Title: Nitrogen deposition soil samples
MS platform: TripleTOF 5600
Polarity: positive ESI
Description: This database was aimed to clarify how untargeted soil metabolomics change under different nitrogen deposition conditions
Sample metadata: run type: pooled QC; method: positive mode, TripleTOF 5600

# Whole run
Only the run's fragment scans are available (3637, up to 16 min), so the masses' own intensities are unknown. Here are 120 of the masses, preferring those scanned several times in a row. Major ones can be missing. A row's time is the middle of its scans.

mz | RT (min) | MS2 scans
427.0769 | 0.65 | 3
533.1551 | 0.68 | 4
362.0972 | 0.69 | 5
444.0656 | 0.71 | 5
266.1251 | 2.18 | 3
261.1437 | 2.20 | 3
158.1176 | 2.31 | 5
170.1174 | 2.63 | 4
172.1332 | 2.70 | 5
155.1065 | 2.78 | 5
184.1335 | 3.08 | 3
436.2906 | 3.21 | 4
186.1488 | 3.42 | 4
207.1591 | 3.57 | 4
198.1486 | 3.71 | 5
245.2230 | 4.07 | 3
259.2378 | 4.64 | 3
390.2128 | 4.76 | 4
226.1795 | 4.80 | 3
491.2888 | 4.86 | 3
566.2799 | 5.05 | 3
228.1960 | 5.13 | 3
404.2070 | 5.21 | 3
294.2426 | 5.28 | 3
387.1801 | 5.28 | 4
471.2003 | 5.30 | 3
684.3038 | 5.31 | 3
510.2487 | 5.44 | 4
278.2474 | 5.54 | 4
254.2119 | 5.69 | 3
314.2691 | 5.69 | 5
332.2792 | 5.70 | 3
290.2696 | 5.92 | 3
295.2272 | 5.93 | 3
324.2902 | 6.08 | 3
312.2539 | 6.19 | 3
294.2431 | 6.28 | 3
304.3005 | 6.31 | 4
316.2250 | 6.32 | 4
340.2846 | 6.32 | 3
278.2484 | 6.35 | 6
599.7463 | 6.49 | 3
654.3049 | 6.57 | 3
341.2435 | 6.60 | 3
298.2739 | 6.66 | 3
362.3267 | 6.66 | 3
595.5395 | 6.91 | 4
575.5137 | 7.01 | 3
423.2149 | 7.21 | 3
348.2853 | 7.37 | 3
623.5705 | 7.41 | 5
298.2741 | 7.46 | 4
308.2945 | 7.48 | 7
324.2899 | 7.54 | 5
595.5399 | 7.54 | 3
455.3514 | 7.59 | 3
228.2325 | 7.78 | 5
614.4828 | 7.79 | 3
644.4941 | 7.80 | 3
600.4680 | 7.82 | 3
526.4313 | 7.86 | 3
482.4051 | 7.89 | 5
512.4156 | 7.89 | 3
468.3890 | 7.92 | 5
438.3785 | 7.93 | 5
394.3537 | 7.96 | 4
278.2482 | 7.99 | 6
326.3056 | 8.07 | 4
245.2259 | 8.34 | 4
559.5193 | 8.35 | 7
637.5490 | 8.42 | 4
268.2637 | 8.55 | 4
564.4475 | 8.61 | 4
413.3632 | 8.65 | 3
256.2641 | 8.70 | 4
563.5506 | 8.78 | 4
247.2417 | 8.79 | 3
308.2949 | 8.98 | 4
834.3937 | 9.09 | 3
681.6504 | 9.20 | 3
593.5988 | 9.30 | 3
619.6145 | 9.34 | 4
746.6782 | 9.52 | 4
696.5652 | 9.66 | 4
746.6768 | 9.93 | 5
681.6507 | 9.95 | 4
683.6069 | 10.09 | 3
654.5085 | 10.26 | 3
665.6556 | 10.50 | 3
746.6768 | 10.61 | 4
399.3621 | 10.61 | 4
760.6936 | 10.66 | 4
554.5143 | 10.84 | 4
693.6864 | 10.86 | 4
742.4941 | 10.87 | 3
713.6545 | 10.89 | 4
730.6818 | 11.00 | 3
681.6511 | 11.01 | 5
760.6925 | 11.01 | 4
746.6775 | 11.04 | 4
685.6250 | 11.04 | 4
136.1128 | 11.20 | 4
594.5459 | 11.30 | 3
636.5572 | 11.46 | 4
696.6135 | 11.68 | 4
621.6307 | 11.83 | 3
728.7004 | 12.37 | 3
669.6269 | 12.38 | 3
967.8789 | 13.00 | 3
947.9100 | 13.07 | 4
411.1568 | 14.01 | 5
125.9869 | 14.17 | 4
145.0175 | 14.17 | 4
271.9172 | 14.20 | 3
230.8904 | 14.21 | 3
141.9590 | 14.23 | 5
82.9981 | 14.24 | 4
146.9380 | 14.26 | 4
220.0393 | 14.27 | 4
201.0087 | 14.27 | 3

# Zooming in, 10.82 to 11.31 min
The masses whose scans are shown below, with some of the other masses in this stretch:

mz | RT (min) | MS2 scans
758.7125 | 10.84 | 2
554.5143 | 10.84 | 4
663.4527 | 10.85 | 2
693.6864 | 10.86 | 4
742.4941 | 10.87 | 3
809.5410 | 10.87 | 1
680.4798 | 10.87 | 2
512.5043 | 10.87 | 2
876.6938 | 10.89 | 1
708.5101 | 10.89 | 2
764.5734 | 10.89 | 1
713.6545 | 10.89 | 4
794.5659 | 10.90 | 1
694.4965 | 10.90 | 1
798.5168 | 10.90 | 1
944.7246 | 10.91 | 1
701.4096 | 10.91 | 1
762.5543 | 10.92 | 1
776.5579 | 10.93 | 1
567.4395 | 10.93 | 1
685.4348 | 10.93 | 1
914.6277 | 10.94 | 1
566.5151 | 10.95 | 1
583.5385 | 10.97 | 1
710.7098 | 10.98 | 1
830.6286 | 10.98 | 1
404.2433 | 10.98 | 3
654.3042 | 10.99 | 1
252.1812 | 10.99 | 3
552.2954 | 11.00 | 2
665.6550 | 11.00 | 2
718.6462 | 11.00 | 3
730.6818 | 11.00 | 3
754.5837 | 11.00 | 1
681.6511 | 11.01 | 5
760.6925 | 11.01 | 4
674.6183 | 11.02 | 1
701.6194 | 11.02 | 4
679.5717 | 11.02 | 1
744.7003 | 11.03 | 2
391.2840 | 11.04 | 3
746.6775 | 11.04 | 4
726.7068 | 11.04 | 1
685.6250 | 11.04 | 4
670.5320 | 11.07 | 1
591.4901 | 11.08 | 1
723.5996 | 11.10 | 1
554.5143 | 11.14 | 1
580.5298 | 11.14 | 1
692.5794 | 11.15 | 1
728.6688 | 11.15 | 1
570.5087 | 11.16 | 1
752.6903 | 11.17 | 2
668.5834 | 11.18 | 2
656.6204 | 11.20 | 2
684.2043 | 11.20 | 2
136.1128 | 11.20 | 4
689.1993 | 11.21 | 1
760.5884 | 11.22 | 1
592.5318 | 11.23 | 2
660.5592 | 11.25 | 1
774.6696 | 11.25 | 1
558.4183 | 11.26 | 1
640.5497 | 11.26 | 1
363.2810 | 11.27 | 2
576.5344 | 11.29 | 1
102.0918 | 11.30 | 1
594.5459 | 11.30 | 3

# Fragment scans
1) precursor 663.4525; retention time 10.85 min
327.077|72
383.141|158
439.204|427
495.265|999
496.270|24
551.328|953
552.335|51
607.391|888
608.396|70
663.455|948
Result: Putatively Tris(2,4-di-tert-butylphenyl)phosphate (C42H63O4P, [M+H]+): CC(C)(C)c1ccc(OP(=O)(Oc2ccc(C(C)(C)C)cc2C(C)(C)C)Oc2ccc(C(C)(C)C)cc2C(C)(C)C)c(C(C)(C)C)c1.
Peak formulas, by exact mass:
  663.455 = C42H64O4P+ (precursor)
  607.391 = C38H56O4P+ (C4H8 lost)
  551.328 = C34H48O4P+ (C8H16 lost)
  495.265 = C30H40O4P+ (C12H24 lost)
  439.204 = C26H32O4P+
  383.141 = C22H24O4P+

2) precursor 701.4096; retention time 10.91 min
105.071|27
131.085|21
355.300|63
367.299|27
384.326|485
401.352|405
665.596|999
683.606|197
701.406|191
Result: Comes out with scan 1, and the two masses fit one molecule, C42H63O4P, as [M+H]+ there and [M+K]+ here. That would make the ion C42H63KO4P+.

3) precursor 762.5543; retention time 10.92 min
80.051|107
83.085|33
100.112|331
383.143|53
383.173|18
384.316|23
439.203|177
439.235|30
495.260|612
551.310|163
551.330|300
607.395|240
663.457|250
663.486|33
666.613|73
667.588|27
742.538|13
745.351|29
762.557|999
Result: Low-mass fragments fit 100.112 C6H14N+, 83.085 C6H11+, 80.051 C5H6N+. No confident formula. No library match.

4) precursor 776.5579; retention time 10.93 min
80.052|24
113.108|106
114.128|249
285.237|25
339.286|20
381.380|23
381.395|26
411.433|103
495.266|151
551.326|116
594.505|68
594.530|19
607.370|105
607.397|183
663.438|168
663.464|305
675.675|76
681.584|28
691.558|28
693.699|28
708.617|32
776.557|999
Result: Low-mass fragments fit 114.128 C7H16N+, 113.108 C6H13N2+. No confident formula. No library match.

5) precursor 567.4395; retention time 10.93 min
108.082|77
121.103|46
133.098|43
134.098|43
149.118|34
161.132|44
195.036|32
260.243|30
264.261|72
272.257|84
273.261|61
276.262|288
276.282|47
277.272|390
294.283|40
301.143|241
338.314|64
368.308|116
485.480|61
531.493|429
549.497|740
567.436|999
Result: Low-mass fragments fit 161.132 C12H17+, 121.103 C9H13+. No confident formula. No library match.

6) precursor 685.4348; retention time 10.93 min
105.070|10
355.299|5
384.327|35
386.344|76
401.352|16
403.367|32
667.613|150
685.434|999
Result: Appears at about the same time as scan 1, and together they fit one molecule, C42H63O4P, as [M+H]+ there and [M+Na]+ here. That would make the ion C42H63NaO4P+.

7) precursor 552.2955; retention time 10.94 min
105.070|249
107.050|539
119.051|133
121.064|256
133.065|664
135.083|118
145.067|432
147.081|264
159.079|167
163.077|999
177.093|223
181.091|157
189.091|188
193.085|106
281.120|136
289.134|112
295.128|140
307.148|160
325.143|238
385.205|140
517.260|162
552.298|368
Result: Best ion formula, uncertain: C32H42NO7+. A better scan would help confirm this. (p = 0.77).
Peak formulas, by exact mass:
  552.298 = C32H42NO7+ (precursor)
  517.260 = C32H37O6+ (H2O + NH3 lost)
  385.205 = C26H27NO2+•
  325.143 = C20H21O4+
  281.120 = C21H15N+•
  193.085 = C11H13O3+
  189.091 = C12H13O2+
  163.077 = C10H11O2+
  147.081 = C10H11O+
  133.065 = C9H9O+
  121.064 = C8H9O+
  107.050 = C7H7O+
  105.070 = C8H9+

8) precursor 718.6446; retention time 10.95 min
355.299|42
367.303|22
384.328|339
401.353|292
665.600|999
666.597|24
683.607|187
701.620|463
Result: Likely formula C44H80N2O4 ([M+NH4]+, ion C44H84N3O4+). (p = 0.72).
Peak formulas, by exact mass:
  701.620 = C44H81N2O4+ (NH3 lost)
  683.607 = C44H79N2O3+ (H2O + NH3 lost)
  665.600 = C44H77N2O2+ (2 H2O + NH3 lost)
  401.353 = C26H45N2O+
  384.328 = C26H42NO+
  355.299 = C25H39O+

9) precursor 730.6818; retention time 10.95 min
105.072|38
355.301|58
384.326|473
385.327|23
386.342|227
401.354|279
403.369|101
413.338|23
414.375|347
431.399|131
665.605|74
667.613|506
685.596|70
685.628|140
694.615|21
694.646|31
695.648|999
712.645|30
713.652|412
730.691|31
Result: Neutral losses: NH3 to 713.652, H2O + NH3 to 695.648, C2H7N to 685.628. Formula candidates: C46H88N3O3+, score 0.80. Under C46H88N3O3+: assigned ions: 713.652 C46H85N2O3+, 695.648 C46H83N2O2+, 685.628 C44H81N2O3+, 667.613 C44H79N2O2+, 431.399 C28H51N2O+, 414.375 C28H48NO+, 403.369 C26H47N2O+, 401.354 C26H45N2O+, 386.342 C26H44NO+, 384.326 C26H42NO+, 355.301 C25H39O+. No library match.

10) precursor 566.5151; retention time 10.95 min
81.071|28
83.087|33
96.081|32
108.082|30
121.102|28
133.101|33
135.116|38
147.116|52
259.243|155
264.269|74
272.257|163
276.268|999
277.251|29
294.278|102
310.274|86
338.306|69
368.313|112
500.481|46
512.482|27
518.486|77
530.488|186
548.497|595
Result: Likely formula C35H67NO4 ([M+H]+, ion C35H68NO4+). (p = 0.98). Likely class: Sphingolipids.
Peak formulas, by exact mass:
  500.481 = C34H62NO+
  338.306 = C21H40NO2+
  310.274 = C19H36NO2+
  294.278 = C19H36NO+
  276.268 = C19H34N+
  264.269 = C18H34N+
  259.243 = C19H31+

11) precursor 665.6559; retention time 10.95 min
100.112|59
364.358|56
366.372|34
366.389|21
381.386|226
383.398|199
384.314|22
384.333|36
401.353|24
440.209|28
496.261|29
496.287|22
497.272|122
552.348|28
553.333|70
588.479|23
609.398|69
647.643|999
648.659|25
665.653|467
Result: Likely formula C42H84N2O3 ([M+H]+, ion C42H85N2O3+). (p = 0.97). Likely class: Fatty Acyls.
Ranked candidates for C42H84N2O3 [M+H]+:
  CCCCCCCCCCCCCCCCCC(=O)NCCCCCCNC(=O)CCCCCCCCCCC(O)CCCCCC (in silico) (0.16)
  CCCCCCCCCCCCCCCCCC(=O)NCCCCCCNC(=O)CC(O)CCCCCCCCCCCCCCC (in silico) (0.04)
  not listed (0.80)
Peak formulas, by exact mass:
  665.653 = C42H85N2O3+ (precursor)
  647.643 = C42H83N2O2+ (H2O lost)
  383.398 = C24H51N2O+
  381.386 = C24H49N2O+
  364.358 = C24H46NO+
  100.112 = C6H14N+

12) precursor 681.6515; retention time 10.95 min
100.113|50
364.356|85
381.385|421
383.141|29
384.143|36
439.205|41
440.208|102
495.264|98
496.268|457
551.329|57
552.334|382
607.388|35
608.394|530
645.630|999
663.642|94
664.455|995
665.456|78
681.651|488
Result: Likely formula C42H84N2O4 ([M+H]+, ion C42H85N2O4+). Much of the strong signal is not assigned to this ion.

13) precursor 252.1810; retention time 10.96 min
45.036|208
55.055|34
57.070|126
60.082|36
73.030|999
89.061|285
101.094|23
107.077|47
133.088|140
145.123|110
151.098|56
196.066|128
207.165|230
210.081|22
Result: Ion formula C11H26NO5+; adduct and structure open. This ion alone may not settle the call. Much of the strong signal is not assigned to this ion.

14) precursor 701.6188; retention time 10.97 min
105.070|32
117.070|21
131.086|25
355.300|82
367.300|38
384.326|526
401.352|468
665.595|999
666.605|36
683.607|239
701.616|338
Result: [M+H]+ of C44H80N2O4; a weak lead is CCCCCCC(O)CCCCCCCCCCC(=O)NCc1cccc(CNC(=O)CCCCCCCCCCC(O)CCCCCC)c1 or something close to it. (p = 0.55). Likely class: Fatty Acyls.
Peak formulas, by exact mass:
  701.616 = C44H81N2O4+ (precursor)
  683.607 = C44H79N2O3+ (H2O lost)
  665.595 = C44H77N2O2+ (2 H2O lost)
  401.352 = C26H45N2O+
  384.326 = C26H42NO+
  355.300 = C25H39O+

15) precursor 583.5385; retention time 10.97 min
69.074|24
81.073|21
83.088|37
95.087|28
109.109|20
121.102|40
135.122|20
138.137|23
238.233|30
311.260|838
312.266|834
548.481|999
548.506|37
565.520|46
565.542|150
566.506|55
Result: Comes out with scan 10, and the two masses fit one molecule, C35H67NO4, as [M+H]+ there and [M+NH4]+ here. The ion is then C35H71N2O4+.
Peak formulas, by exact mass:
  311.260 = C19H35O3+
  121.102 = C9H13+

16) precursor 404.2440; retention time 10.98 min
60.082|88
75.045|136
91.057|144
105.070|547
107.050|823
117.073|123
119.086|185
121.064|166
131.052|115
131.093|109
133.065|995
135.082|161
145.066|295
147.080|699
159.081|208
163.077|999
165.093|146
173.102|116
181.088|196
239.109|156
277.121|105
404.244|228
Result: Likely formula C23H33NO5 ([M+H]+, ion C23H34NO5+). (p = 0.86).
Peak formulas, by exact mass:
  404.244 = C23H34NO5+ (precursor)
  181.088 = C13H11N+•
  159.081 = C11H11O+
  147.080 = C10H11O+
  145.066 = C10H9O+
  133.065 = C9H9O+
  121.064 = C8H9O+
  119.086 = C9H11+
  107.050 = C7H7O+
  105.070 = C8H9+
  75.045 = C3H7O2+
  60.082 = C3H10N+

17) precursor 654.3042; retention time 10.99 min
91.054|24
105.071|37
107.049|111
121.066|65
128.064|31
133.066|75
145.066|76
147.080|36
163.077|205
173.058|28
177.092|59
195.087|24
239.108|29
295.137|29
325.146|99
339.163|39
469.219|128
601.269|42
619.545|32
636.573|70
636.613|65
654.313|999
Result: Low-mass fragments fit 105.071 C8H9+, 91.054 C7H7+. No confident formula. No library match.

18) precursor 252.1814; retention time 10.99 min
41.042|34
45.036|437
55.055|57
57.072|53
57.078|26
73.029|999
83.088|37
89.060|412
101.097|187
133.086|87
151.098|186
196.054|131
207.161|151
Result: Tentatively 2-[2-(2-butoxyethoxy)ethoxy]ethyl formate, CCCCOCCOCCOCCOC=O (C11H22O5, [M+NH4]+). (p = 0.53). Likely class: Carboxylic acids and derivatives.
Ranked candidates for C11H22O5 [M+NH4]+:
  2-[2-(2-butoxyethoxy)ethoxy]ethyl formate, CCCCOCCOCCOCCOC=O (0.53)
  not listed (0.47)
Peak formulas, by exact mass:
  207.161 = C10H23O4+ (CH3NO lost)
  151.098 = C9H13NO+•
  133.086 = C6H13O3+ (C5H13NO2 lost)
  101.097 = C6H13O+ (C5H13NO4 lost)
  89.060 = C4H9O2+ (C7H17NO3 lost)
  73.029 = C3H5O2+
  55.055 = C4H7+

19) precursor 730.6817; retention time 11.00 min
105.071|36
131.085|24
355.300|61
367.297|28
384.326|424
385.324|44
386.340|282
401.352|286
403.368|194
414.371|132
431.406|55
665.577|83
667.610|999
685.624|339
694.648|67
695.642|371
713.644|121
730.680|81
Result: Neutral losses: H2O + NH3 to 695.642, C2H7N to 685.624. Formula candidates: C46H88N3O3+, score 0.08. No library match.

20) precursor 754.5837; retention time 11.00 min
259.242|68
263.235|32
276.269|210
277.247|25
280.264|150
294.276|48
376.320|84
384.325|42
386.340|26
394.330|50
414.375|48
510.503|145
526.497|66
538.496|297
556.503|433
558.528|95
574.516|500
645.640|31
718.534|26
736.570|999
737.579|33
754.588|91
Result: [M+H]+ of HexCer 37:3;O3, C43H79NO9. (p = 0.96).
Peak formulas, by exact mass:
  754.588 = C43H80NO9+ (precursor)
  736.570 = C43H78NO8+ (H2O lost)
  558.528 = C37H68NO2+ (C6H12O7 lost)
  526.497 = C36H64NO+
  510.503 = C36H64N+
  414.375 = C28H48NO+
  394.330 = C24H44NO3+
  384.325 = C26H42NO+
  376.320 = C24H42NO2+
  280.264 = C18H34NO+
  276.269 = C19H34N+
  259.242 = C19H31+

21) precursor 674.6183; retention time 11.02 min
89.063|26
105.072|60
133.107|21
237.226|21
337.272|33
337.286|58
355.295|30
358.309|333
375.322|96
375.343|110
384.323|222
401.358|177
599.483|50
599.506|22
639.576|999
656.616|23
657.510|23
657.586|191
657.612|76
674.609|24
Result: Best ion formula, uncertain: C42H80N3O3+. This ion alone may not settle the call.

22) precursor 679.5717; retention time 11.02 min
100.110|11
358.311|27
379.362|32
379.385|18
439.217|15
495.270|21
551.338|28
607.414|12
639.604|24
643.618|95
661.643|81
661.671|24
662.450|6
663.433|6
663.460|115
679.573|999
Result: Best ion formula, uncertain: C42H76N2NaO3+. This ion alone may not settle the call.

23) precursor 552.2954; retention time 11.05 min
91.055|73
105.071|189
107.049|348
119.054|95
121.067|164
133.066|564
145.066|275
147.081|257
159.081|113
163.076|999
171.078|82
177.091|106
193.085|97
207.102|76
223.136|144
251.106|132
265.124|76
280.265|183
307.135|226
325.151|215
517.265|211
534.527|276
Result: Best ion formula, uncertain: C32H42NO7+. (p = 0.80).
Peak formulas, by exact mass:
  325.151 = C16H23NO6+•
  307.135 = C20H19O3+
  280.265 = C18H34NO+
  265.124 = C18H17O2+
  251.106 = C17H15O2+
  223.136 = C16H17N+•
  207.102 = C12H15O3+
  193.085 = C11H13O3+
  177.091 = C11H13O2+
  163.076 = C10H11O2+
  159.081 = C11H11O+
  147.081 = C10H11O+
  133.066 = C9H9O+
  107.049 = C7H7O+
  105.071 = C8H9+
  91.055 = C7H7+

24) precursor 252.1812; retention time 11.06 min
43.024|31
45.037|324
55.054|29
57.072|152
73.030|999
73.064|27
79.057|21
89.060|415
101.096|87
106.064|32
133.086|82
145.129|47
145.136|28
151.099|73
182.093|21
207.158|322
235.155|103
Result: Ion formula C11H26NO5+; adduct and structure open. This ion alone may not settle the call. Much of the strong signal is not assigned to this ion.

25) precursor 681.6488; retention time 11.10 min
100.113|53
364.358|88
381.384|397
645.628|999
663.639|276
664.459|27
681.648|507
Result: Ion formula C42H85N2O4+; adduct and structure open. (p = 0.98). Likely class: Fatty Acyls.
Peak formulas, by exact mass:
  681.648 = C42H85N2O4+ (precursor)
  663.639 = C42H83N2O3+ (H2O lost)
  645.628 = C42H81N2O2+ (2 H2O lost)
  381.384 = C24H49N2O+
  364.358 = C24H46NO+
  100.113 = C6H14N+

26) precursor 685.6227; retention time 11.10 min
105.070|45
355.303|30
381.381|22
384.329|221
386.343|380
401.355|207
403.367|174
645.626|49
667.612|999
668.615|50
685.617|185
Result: Likely formula C44H80N2O3 ([M+H]+, ion C44H81N2O3+). (p = 0.88).
Ranked candidates for C44H80N2O3 [M+H]+:
  CCCCCCCCCCCCCCCCCC(=O)NCc1cccc(CNC(=O)CCCCCCCCCCC(O)CCCCCC)c1 (0.12)
  CCCCCCCCCCCCCCCCCC(=O)NCc1cccc(CNC(=O)CCCCCCCCCCCCCCCCCO)c1 (in silico) (0.03)
  not listed (0.85)
Peak formulas, by exact mass:
  685.617 = C44H81N2O3+ (precursor)
  667.612 = C44H79N2O2+ (H2O lost)
  403.367 = C26H47N2O+
  401.355 = C26H45N2O+
  386.343 = C26H44NO+
  384.329 = C26H42NO+
  105.070 = C8H9+

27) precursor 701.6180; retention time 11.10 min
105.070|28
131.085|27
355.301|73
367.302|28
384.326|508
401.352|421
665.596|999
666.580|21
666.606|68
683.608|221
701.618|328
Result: [M+H]+ of C44H80N2O4; a weak lead is CCCCCCC(O)CCCCCCCCCCC(=O)NCc1cccc(CNC(=O)CCCCCCCCCCC(O)CCCCCC)c1 or something close to it. (p = 0.55). Likely class: Fatty Acyls.
Peak formulas, by exact mass:
  701.618 = C44H81N2O4+ (precursor)
  683.608 = C44H79N2O3+ (H2O lost)
  665.596 = C44H77N2O2+ (2 H2O lost)
  401.352 = C26H45N2O+
  384.326 = C26H42NO+
  355.301 = C25H39O+

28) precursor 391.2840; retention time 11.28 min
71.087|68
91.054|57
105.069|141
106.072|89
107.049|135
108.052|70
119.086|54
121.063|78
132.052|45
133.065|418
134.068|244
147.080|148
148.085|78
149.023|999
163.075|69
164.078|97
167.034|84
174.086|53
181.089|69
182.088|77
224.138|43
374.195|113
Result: Likely formula C24H38O4 ([M+H]+, ion C24H39O4+). (p = 0.90). Likely class: Benzene and substituted derivatives.
Peak formulas, by exact mass:
  167.034 = C8H7O4+
  163.075 = C10H11O2+
  149.023 = C8H5O3+
  147.080 = C10H11O+
  133.065 = C9H9O+
  119.086 = C9H11+
  107.049 = C7H7O+
  105.069 = C8H9+
  91.054 = C7H7+
  71.087 = C5H11+

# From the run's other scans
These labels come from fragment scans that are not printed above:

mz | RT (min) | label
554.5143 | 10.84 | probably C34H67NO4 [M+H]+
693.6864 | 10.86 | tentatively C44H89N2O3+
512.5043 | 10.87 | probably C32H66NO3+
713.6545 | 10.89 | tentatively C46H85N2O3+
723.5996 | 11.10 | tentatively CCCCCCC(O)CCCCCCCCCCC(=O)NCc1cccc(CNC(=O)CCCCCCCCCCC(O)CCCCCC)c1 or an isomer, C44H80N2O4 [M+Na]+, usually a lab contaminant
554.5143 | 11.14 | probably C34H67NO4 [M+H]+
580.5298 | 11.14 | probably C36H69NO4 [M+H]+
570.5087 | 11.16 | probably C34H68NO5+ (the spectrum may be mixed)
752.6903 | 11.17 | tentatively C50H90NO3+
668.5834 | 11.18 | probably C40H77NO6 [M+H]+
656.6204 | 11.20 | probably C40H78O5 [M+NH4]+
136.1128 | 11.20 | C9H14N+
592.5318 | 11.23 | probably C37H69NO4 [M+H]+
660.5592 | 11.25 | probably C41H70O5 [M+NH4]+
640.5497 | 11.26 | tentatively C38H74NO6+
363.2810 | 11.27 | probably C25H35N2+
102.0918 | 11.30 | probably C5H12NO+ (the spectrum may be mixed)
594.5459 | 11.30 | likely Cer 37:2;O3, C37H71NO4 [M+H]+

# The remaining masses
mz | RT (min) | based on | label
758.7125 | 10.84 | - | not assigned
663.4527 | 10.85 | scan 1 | putatively Tris(2,4-di-tert-butylphenyl)phosphate, C42H63O4P [M+H]+, usually a lab contaminant
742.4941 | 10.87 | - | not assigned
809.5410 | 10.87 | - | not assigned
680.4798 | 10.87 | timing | probably [M+NH4]+ of the molecule that gives 663.4527 (putatively Tris(2,4-di-tert-butylphenyl)phosphate), usually a lab contaminant
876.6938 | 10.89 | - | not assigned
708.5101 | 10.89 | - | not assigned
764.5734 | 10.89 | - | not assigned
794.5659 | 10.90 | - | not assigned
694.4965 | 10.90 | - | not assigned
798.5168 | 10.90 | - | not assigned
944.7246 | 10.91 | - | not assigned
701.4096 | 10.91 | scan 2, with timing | probably [M+K]+ of the molecule that gives 663.4527 (putatively Tris(2,4-di-tert-butylphenyl)phosphate), usually a lab contaminant
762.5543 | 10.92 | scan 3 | not assigned
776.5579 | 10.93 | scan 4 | not assigned
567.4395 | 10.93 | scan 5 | not assigned
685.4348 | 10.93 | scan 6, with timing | probably [M+Na]+ of the molecule that gives 663.4527 (putatively Tris(2,4-di-tert-butylphenyl)phosphate), usually a lab contaminant
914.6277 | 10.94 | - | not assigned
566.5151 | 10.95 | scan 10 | probably C35H67NO4 [M+H]+
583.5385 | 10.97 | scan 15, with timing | probably [M+NH4]+ of the molecule that gives 566.5151 (C35H67NO4)
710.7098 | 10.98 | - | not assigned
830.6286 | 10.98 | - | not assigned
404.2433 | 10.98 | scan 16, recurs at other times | probably C23H33NO5 [M+H]+ (perhaps background, or a peak's tail)
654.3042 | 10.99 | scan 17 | not assigned
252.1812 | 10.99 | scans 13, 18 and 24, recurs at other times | tentatively 2-[2-(2-butoxyethoxy)ethoxy]ethyl formate, C11H22O5 [M+NH4]+, usually a lab contaminant (perhaps background, or a peak's tail)
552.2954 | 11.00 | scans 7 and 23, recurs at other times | tentatively C32H42NO7+ (perhaps background, or a peak's tail)
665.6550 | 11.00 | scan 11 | probably C42H84N2O3 [M+H]+
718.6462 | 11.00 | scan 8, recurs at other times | probably C44H80N2O4 [M+NH4]+ (perhaps background, or a peak's tail)
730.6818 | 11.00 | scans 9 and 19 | not assigned
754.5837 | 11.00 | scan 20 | HexCer 37:3;O3, C43H79NO9 [M+H]+
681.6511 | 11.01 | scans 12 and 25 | probably C42H84N2O4 [M+H]+ (the spectrum may be mixed)
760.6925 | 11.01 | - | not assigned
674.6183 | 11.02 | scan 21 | tentatively C42H80N3O3+
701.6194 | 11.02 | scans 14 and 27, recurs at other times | tentatively CCCCCCC(O)CCCCCCCCCCC(=O)NCc1cccc(CNC(=O)CCCCCCCCCCC(O)CCCCCC)c1 or an isomer, C44H80N2O4 [M+H]+, usually a lab contaminant (perhaps background, or a peak's tail)
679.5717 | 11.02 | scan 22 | tentatively C42H76N2NaO3+
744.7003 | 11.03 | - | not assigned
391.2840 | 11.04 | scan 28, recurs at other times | probably C24H38O4 [M+H]+ (perhaps background, or a peak's tail)
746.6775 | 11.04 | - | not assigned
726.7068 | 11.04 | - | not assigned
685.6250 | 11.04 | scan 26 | probably C44H80N2O3 [M+H]+
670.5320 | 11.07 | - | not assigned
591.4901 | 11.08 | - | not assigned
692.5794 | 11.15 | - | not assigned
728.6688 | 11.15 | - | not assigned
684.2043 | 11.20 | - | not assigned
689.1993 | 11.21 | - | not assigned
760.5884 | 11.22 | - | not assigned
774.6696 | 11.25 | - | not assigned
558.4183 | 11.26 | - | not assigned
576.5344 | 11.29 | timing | probably [M+H-H2O]+ of the molecule that gives 594.5459 (likely Cer 37:2;O3)

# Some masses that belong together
- At 10.85 min, 4 masses probably come from one molecule, putatively Tris(2,4-di-tert-butylphenyl)phosphate (C42H63O4P), usually a lab contaminant: 663.4527 [M+H]+, 685.4348 [M+Na]+, 680.4798 [M+NH4]+ and 701.4096 [M+K]+.
- At 10.95 min, 2 masses probably come from one molecule, C35H67NO4: 566.5151 [M+H]+ and 583.5385 [M+NH4]+.
- At 11.30 min, 2 masses probably come from one molecule, likely Cer 37:2;O3 (C37H71NO4): 594.5459 [M+H]+ and 576.5344 [M+H-H2O]+.